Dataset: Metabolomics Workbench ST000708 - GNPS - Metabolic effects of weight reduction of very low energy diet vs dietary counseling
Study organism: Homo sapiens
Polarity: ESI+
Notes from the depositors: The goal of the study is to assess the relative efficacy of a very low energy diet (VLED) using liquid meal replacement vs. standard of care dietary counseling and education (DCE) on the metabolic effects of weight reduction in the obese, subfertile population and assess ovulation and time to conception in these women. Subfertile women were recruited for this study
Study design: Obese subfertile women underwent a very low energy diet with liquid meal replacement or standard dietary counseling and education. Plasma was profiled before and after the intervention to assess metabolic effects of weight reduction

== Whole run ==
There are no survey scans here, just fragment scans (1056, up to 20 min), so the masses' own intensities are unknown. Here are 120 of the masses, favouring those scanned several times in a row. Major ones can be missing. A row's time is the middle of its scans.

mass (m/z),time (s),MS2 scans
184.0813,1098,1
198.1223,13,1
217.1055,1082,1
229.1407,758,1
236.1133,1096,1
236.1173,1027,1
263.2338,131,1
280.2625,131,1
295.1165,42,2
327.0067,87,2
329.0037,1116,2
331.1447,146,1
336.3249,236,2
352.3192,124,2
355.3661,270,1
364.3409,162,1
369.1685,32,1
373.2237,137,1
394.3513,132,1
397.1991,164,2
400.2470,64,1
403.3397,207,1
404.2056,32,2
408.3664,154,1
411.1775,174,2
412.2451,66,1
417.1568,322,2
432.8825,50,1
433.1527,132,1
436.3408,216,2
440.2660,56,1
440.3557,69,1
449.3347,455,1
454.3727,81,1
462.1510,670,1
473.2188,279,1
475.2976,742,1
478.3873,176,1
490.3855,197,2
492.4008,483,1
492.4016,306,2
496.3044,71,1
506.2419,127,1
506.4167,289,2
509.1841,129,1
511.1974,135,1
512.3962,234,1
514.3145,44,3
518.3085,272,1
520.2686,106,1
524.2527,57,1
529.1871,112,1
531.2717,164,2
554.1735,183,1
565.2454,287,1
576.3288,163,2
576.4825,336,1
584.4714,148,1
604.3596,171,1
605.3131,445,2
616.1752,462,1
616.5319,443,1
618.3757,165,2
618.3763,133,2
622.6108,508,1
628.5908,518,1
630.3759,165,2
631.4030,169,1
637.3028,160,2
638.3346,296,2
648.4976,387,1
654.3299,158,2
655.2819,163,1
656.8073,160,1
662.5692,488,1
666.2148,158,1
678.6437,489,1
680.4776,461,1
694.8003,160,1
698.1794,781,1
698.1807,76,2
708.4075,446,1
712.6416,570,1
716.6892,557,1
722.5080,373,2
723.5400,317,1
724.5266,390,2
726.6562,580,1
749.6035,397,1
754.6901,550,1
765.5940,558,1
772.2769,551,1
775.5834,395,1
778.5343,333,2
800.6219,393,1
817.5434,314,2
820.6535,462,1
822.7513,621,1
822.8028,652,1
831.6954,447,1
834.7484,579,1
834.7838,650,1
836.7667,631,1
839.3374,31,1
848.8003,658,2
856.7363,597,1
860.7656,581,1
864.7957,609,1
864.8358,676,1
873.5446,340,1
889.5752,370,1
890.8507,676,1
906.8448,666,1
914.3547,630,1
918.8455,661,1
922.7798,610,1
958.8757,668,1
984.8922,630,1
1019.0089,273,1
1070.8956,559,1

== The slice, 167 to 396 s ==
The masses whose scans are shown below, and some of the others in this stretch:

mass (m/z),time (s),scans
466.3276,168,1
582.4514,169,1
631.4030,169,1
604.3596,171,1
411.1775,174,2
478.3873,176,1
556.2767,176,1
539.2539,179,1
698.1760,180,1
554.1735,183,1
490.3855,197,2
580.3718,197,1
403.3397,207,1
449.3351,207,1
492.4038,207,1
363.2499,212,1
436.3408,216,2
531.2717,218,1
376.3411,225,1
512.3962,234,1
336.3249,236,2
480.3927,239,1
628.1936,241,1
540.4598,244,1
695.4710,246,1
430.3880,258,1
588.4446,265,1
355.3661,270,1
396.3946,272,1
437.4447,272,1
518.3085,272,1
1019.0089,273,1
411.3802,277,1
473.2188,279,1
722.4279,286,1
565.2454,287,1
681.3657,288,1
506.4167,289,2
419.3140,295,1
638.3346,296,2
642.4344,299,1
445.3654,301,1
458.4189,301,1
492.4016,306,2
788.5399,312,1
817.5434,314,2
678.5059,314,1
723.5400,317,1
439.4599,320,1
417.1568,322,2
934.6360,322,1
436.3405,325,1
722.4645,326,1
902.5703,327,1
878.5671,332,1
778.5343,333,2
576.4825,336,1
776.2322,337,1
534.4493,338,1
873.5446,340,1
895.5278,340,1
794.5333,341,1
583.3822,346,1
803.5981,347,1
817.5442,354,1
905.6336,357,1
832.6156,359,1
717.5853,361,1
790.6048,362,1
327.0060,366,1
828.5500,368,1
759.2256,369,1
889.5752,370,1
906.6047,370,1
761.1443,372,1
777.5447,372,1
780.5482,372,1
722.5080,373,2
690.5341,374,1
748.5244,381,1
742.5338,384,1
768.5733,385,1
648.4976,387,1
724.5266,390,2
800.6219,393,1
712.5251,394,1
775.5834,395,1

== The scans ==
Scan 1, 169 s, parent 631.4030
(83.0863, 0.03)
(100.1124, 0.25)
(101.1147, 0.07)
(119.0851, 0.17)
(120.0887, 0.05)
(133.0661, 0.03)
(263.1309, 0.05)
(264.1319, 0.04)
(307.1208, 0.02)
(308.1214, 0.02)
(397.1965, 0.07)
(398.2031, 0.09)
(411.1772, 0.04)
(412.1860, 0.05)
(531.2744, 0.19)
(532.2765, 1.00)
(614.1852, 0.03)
By mass alone: 119.0851 C9H11+, 100.1124 C6H14N+. Formula: undetermined. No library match.

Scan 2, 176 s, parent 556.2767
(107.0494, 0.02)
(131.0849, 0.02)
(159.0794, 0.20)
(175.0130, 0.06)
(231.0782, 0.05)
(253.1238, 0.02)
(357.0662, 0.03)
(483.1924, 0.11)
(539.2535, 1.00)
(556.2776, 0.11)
Ranked ion formulas (unconfirmed): C33H38N3O5+ 0.28. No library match.

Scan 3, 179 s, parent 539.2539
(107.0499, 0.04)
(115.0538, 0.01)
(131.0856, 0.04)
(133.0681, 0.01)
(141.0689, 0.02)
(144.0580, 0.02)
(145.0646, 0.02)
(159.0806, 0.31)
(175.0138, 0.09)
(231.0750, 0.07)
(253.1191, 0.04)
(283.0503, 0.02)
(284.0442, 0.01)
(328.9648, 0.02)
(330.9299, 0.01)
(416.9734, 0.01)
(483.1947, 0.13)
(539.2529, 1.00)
By mass alone: 141.0689 C11H9+, 131.0856 C10H11+. Formula: undetermined. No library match.

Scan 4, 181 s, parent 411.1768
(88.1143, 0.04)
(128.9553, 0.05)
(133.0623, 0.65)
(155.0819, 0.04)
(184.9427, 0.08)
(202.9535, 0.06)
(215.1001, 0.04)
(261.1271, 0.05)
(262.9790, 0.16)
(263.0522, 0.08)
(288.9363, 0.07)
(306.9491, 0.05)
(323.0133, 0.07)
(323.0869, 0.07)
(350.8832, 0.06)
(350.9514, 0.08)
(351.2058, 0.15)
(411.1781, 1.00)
Best ion formula, uncertain: C22H28NaO6+.
Peak assignments: 133.0623: C7H10NaO+ | 261.1271: C19H17O+ | 263.0522: C11H12NaO6+ | 323.0869: C17H16NaO5+ (loss of C5H12O) | 411.1781: C22H28NaO6+ (precursor)

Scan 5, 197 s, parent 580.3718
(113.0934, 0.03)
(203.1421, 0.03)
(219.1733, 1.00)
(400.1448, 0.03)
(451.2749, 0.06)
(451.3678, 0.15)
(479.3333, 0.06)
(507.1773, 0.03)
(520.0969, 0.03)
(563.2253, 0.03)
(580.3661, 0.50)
Ranked ion formulas (unconfirmed): C32H55NO6P+ 0.15. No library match.

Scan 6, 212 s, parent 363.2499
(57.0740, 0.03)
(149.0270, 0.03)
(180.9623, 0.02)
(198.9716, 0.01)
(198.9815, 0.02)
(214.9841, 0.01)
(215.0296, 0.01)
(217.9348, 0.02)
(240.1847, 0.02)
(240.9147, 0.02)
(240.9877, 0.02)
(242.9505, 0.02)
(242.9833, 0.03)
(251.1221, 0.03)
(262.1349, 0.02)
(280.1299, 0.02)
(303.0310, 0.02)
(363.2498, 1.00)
Ion formula C20H36NaO4+; adduct and structure open. Another ion of the same compound would help confirm this.

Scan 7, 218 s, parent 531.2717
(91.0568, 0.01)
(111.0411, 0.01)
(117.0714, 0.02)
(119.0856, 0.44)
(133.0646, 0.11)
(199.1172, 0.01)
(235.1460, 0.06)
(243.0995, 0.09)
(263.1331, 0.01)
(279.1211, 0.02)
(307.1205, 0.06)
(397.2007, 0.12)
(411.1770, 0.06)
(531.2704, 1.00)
By mass alone: 119.0856 C9H11+. Ranked ion formulas (unconfirmed): C25H43N2O8S+ 0.30. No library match.

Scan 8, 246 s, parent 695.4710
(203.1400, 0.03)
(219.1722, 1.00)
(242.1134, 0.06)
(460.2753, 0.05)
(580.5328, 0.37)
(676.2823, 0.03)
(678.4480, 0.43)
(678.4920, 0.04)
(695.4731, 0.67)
Best ion formula, uncertain: C40H63N4O6+.
Peak assignments: 219.1722: C13H21N3+• | 242.1134: C10H16N3O4+ | 678.4480: C40H60N3O6+ (loss of NH3) | 695.4731: C40H63N4O6+ (precursor)

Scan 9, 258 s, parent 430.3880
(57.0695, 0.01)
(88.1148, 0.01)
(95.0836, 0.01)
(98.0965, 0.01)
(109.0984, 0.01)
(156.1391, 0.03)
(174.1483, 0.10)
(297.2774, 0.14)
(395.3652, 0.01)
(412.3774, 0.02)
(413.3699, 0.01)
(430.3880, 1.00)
Likely formula C25H51NO4 ([M+H]+, ion C25H52NO4+). Likely class: Fatty Acyls.
Structure candidates for C25H51NO4 [M+H]+, most likely first: 0.17 CCCCCCCCCCCCCCCC(=O)OC(C)CN(CC(C)O)CC(C)O (in silico) | 0.83 other
Peak assignments: 98.0965: C6H12N+ | 174.1483: C9H20NO2+ | 297.2774: C19H37O2+ | 412.3774: C25H50NO3+ (loss of H2O) | 430.3880: C25H52NO4+ (precursor)

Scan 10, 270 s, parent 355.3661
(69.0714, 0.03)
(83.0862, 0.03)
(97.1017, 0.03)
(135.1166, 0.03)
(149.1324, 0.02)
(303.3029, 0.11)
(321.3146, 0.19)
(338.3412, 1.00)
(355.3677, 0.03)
Best ion formula, uncertain: C22H47N2O+.
Peak assignments: 338.3412: C22H44NO+ (loss of NH3) | 355.3677: C22H47N2O+ (precursor)

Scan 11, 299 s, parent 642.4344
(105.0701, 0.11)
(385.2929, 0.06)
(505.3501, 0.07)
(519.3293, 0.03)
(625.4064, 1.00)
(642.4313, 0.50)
Best ion formula, uncertain: C38H60NO7+.
Peak assignments: 105.0701: C8H9+ | 385.2929: C22H41O5+ | 505.3501: C30H49O6+ | 625.4064: C38H57O7+ (loss of NH3) | 642.4313: C38H60NO7+ (precursor)

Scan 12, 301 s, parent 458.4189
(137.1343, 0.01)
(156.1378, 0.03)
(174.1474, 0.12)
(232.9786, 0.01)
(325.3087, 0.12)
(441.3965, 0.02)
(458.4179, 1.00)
Likely formula C27H55NO4 ([M+H]+, ion C27H56NO4+). Likely class: Fatty Acyls.
Structure candidates for C27H55NO4 [M+H]+, most likely first: 0.10 CCCCCCCCCCCCCCCCCC(=O)OC(C)CN(CC(C)O)CC(C)O (in silico) | 0.90 other
Peak assignments: 156.1378: C9H18NO+ | 174.1474: C9H20NO2+ | 325.3087: C21H41O2+ | 458.4179: C27H56NO4+ (precursor)

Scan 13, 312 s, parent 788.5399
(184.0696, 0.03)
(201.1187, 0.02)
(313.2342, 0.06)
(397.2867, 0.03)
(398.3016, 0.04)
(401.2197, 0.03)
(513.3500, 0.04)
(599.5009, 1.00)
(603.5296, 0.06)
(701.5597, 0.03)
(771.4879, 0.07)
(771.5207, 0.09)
Level 3: PG 36:4 | C42H75O10P | [M+NH4]+.
Peak assignments: 599.5009: C39H67O4+

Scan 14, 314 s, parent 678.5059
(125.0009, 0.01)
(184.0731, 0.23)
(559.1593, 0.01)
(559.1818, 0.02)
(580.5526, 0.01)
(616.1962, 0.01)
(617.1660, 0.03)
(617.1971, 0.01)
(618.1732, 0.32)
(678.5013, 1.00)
[M+H]+ of PC 28:0, C36H72NO8P (rule-based lipid annotation). Only the total of carbons and double bonds is known.
Peak assignments: 184.0731: C5H15NO4P+ | 678.5013: C36H73NO8P+ (precursor)

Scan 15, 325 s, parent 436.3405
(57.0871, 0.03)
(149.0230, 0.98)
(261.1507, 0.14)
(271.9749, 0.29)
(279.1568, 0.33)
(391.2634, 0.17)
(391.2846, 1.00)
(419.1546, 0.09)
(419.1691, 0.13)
Likely formula C26H42O4 ([M+NH4]+, ion C26H46NO4+). Likely class: Benzene and substituted derivatives.
Peak assignments: 149.0230: C8H5O3+ | 279.1568: C16H23O4+ | 391.2846: C24H39O4+ (loss of C2H7N)

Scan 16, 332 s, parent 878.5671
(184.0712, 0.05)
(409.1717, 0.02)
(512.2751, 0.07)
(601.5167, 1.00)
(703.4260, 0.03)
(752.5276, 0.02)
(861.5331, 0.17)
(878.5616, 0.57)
PI 36:3, C45H81O13P, [M+NH4]+; phosphatidylinositol by its class-specific fragments.
Peak assignments: 601.5167: C39H69O4+

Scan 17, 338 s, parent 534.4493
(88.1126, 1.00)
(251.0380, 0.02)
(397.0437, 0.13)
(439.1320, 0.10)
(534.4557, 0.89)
By mass alone: 88.1126 C5H14N+. Ranked ion formulas (unconfirmed): C33H60NO4+ 0.51. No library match.

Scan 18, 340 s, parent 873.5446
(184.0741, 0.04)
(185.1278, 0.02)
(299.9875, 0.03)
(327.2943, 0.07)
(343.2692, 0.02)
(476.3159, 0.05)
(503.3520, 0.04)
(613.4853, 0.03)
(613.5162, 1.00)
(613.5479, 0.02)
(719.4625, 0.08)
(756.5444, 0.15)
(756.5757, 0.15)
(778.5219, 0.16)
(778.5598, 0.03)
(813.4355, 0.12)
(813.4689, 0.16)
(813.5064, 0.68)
Ion formula C46H82O13P+; adduct and structure open. A better scan would help confirm this.

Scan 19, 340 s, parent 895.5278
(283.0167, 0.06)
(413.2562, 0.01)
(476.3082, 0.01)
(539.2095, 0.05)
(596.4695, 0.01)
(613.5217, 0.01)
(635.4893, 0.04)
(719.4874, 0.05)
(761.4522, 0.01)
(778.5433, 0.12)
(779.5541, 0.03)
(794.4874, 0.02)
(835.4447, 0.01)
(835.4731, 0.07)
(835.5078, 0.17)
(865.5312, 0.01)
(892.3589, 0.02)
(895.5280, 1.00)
Likely the lipid PI 37:4 (C46H81O13P, [M+Na]+).
Peak assignments: 283.0167: C6H13NaO9P+ | 835.4731: C43H73NaO12P+ (loss of C3H8O) | 835.5078: C44H77NaO11P+ (loss of C2H4O2) | 895.5280: C46H81NaO13P+ (precursor)

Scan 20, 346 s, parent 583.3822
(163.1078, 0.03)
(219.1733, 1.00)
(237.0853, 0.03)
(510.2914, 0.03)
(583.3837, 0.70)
Best ion formula, uncertain: C33H51N4O5+.
Structure candidates for C33H47N3O5 [M+NH4]+, most likely first: 0.28 CC(C)(C)c1cc(Cn2c(=O)[nH]c(=O)n(Cc3cc(C(C)(C)C)c(O)c(C(C)(C)C)c3)c2=O)cc(C(C)(C)C)c1O | 0.72 other
Peak assignments: 219.1733: C15H23O+ | 583.3837: C33H51N4O5+ (precursor)

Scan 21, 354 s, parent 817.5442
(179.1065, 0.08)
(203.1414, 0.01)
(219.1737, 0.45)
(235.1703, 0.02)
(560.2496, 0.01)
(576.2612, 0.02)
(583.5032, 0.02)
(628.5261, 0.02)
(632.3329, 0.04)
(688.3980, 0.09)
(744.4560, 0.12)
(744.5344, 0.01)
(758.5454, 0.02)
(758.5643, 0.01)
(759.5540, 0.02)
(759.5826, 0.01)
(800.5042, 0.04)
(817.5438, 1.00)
Ion formula C48H73N4O7+; adduct and structure open. Likely class: Benzene and substituted derivatives.
Structure candidates for C48H69N3O7 [M+NH4]+, most likely first: 0.08 CC(C)(C)c1cc(Cn2c(=O)n(Cc3cc(C(C)(C)C)c(O)c(C(C)(C)C)c3)c(=O)n(Cc3cc(C(C)(C)C)c(O)c(C(C)(C)CO)c3)c2=O)cc(C(C)(C)C)c1O (in silico) | 0.06 CC(C)(C)c1cc(Cn2c(=O)n(Cc3cc(C(C)(C)C)c(O)c(C(C)(C)C)c3)c(=O)n(Cc3cc(C(C)(C)C)c(O)c(C(C)(C)C)c3O)c2=O)cc(C(C)(C)C)c1O (in silico) | 0.86 other
Peak assignments: 179.1065: C11H15O2+ | 219.1737: C15H23O+ | 632.3329: C36H46N3O7+ | 744.4560: C44H62N3O7+ (loss of C4H11N) | 758.5454: C47H72N3O5+ (loss of CHNO2) | 817.5438: C48H73N4O7+ (precursor)

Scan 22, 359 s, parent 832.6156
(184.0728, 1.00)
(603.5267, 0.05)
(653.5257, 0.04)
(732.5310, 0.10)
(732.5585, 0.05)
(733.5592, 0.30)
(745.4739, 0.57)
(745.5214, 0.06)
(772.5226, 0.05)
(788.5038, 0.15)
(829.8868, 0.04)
Precursor ion composition C49H87NO7P+; no structure assigned.
Peak assignments: 184.0728: C5H15NO4P+ | 732.5310: C43H75NO6P+

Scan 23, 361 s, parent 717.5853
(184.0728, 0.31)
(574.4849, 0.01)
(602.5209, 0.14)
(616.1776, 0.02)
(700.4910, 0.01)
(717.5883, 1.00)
[M+H]+ of SM 35:1;O2, C40H81N2O6P (rule-based lipid annotation).
Peak assignments: 184.0728: C5H15NO4P+ | 717.5883: C40H82N2O6P+ (precursor)

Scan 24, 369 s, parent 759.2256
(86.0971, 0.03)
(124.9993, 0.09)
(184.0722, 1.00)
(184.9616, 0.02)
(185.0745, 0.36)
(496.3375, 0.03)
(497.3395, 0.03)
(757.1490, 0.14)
Ranked ion formulas (unconfirmed): C35H44N4O9PS2+ 0.13. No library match.

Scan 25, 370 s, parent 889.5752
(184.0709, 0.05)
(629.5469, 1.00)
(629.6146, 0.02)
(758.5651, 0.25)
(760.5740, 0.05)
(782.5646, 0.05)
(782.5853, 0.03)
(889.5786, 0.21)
Likely formula C47H85O13P ([M+H]+, ion C47H86O13P+). Likely class: Glycerophospholipids.
Peak assignments: 629.5469: C41H73O4+ | 889.5786: C47H86O13P+ (precursor)

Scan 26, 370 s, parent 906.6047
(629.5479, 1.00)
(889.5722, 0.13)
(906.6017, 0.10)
Appears at about the same time as scan 25, and the two masses fit one molecule, C47H85O13P, as [M+H]+ there and [M+NH4]+ here. Tentatively the lipid PI 38:3 (C47H85O13P, [M+NH4]+).
Peak assignments: 629.5479: C41H73O4+ | 906.6017: C47H89NO13P+ (precursor)

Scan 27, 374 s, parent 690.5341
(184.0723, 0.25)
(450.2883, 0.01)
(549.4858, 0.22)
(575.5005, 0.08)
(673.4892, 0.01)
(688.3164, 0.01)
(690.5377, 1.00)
Ranked ion formulas (unconfirmed): C38H78NO5P2+ 0.12. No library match.

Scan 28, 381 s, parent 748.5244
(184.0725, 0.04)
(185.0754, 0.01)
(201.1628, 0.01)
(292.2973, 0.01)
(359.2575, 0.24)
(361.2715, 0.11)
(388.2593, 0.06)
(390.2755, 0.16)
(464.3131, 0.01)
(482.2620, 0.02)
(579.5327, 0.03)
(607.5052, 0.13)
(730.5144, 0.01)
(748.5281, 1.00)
Ion formula C43H75NO7P+; adduct and structure open. Likely class: Glycerophospholipids.
Peak assignments: 184.0725: C5H15NO4P+ | 359.2575: C23H35O3+ | 361.2715: C23H37O3+ | 388.2593: C20H39NO4P+ | 390.2755: C20H41NO4P+ | 579.5327: C37H71O4+ | 730.5144: C43H73NO6P+ (loss of H2O) | 748.5281: C43H75NO7P+ (precursor)

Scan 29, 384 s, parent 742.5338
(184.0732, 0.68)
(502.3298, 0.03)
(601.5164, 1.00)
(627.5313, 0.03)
Ion formula C41H77NO8P+; adduct and structure open. Likely class: Glycerophospholipids.
Peak assignments: 184.0732: C5H15NO4P+ | 601.5164: C39H69O4+

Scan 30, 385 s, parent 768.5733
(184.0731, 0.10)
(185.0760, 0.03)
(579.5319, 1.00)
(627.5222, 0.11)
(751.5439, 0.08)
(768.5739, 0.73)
PG 34:0, C40H79O10P, [M+NH4]+; phosphatidylglycerol (or its isomer BMP) by its class-specific fragments. Sum composition; the individual chains are not resolved.
Peak assignments: 579.5319: C37H71O4+ | 751.5439: C40H80O10P+ (loss of NH3) | 768.5739: C40H83NO10P+ (precursor)

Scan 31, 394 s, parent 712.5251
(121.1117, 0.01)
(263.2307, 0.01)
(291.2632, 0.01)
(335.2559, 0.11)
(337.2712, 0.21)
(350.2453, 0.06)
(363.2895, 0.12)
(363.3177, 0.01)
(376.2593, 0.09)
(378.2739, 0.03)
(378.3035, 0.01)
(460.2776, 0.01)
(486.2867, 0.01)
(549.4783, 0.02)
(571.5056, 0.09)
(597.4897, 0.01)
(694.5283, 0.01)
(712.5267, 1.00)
Likely formula C40H74NO7P ([M+H]+, ion C40H75NO7P+). Likely class: Glycerophospholipids.
Peak assignments: 335.2559: C21H35O3+ | 337.2712: C21H37O3+ | 363.2895: C23H39O3+ | 376.2593: C19H39NO4P+ | 378.2739: C19H41NO4P+ | 571.5056: C38H67O3+ | 712.5267: C40H75NO7P+ (precursor)

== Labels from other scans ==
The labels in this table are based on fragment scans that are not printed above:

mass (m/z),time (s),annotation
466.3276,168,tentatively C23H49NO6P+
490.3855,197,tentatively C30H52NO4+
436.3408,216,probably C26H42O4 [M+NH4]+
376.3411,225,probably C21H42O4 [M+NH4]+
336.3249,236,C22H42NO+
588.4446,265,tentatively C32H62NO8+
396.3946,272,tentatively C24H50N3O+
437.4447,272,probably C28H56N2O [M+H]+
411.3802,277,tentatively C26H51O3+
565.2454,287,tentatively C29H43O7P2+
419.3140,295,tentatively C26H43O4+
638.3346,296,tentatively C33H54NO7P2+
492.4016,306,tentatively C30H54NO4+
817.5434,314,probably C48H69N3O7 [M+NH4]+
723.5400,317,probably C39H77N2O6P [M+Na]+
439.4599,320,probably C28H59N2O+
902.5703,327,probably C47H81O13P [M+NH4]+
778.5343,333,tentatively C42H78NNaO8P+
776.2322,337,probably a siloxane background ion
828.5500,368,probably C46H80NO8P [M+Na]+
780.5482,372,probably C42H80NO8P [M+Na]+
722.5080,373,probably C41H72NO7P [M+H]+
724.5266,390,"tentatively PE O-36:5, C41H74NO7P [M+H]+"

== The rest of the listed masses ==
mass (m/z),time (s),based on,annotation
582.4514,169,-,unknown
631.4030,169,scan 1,unknown
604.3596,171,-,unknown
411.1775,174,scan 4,tentatively C22H28NaO6+
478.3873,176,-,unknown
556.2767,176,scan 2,unknown
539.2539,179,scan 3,unknown
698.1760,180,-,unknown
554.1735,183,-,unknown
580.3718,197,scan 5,unknown
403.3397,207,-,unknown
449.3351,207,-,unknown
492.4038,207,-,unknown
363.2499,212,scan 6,probably C20H36NaO4+
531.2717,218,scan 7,unknown
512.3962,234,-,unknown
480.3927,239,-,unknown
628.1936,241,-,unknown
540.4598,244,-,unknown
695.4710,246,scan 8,tentatively C40H63N4O6+
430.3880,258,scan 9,probably C25H51NO4 [M+H]+
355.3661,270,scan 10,tentatively C22H47N2O+
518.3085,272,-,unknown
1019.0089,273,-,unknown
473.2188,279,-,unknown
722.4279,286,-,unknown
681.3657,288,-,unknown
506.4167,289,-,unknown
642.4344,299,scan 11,tentatively C38H60NO7+
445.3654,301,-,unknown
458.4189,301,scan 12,probably C27H55NO4 [M+H]+
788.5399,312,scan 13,"PG 36:4 or its isomer BMP, C42H75O10P [M+NH4]+"
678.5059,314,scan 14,"PC 28:0, C36H72NO8P [M+H]+"
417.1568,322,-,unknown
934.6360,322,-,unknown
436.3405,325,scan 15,probably C26H42O4 [M+NH4]+
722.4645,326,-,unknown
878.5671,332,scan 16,"PI 36:3, C45H81O13P [M+NH4]+"
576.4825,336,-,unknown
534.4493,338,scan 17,unknown
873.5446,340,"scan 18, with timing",probably [M+H]+ of the molecule that gives 895.5278 (likely PI 37:4)
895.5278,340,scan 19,"likely PI 37:4, C46H81O13P [M+Na]+"
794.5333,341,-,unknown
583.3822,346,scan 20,tentatively C33H51N4O5+
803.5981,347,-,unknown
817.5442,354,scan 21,C48H73N4O7+
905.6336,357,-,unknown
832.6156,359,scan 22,C49H87NO7P+
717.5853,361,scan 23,"SM 35:1;O2, C40H81N2O6P [M+H]+"
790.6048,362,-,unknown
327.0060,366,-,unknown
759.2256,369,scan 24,unknown
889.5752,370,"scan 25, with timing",probably [M+H]+ of the molecule that gives 906.6047 (tentatively PI 38:3)
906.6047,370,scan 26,"tentatively PI 38:3, C47H85O13P [M+NH4]+"
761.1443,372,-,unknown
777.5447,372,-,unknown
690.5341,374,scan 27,unknown
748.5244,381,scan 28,C43H75NO7P+
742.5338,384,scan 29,C41H77NO8P+
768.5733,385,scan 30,"PG 34:0 or its isomer BMP, C40H79O10P [M+NH4]+"
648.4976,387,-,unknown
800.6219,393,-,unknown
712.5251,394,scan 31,probably C40H74NO7P [M+H]+
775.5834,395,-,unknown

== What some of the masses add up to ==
- At 340 s, 2 masses probably come from one molecule, likely PI 37:4 (C46H81O13P): 895.5278 [M+Na]+ and 873.5446 [M+H]+.
- At 370 s, 2 masses probably come from one molecule, tentatively PI 38:3 (C47H85O13P): 906.6047 [M+NH4]+ and 889.5752 [M+H]+.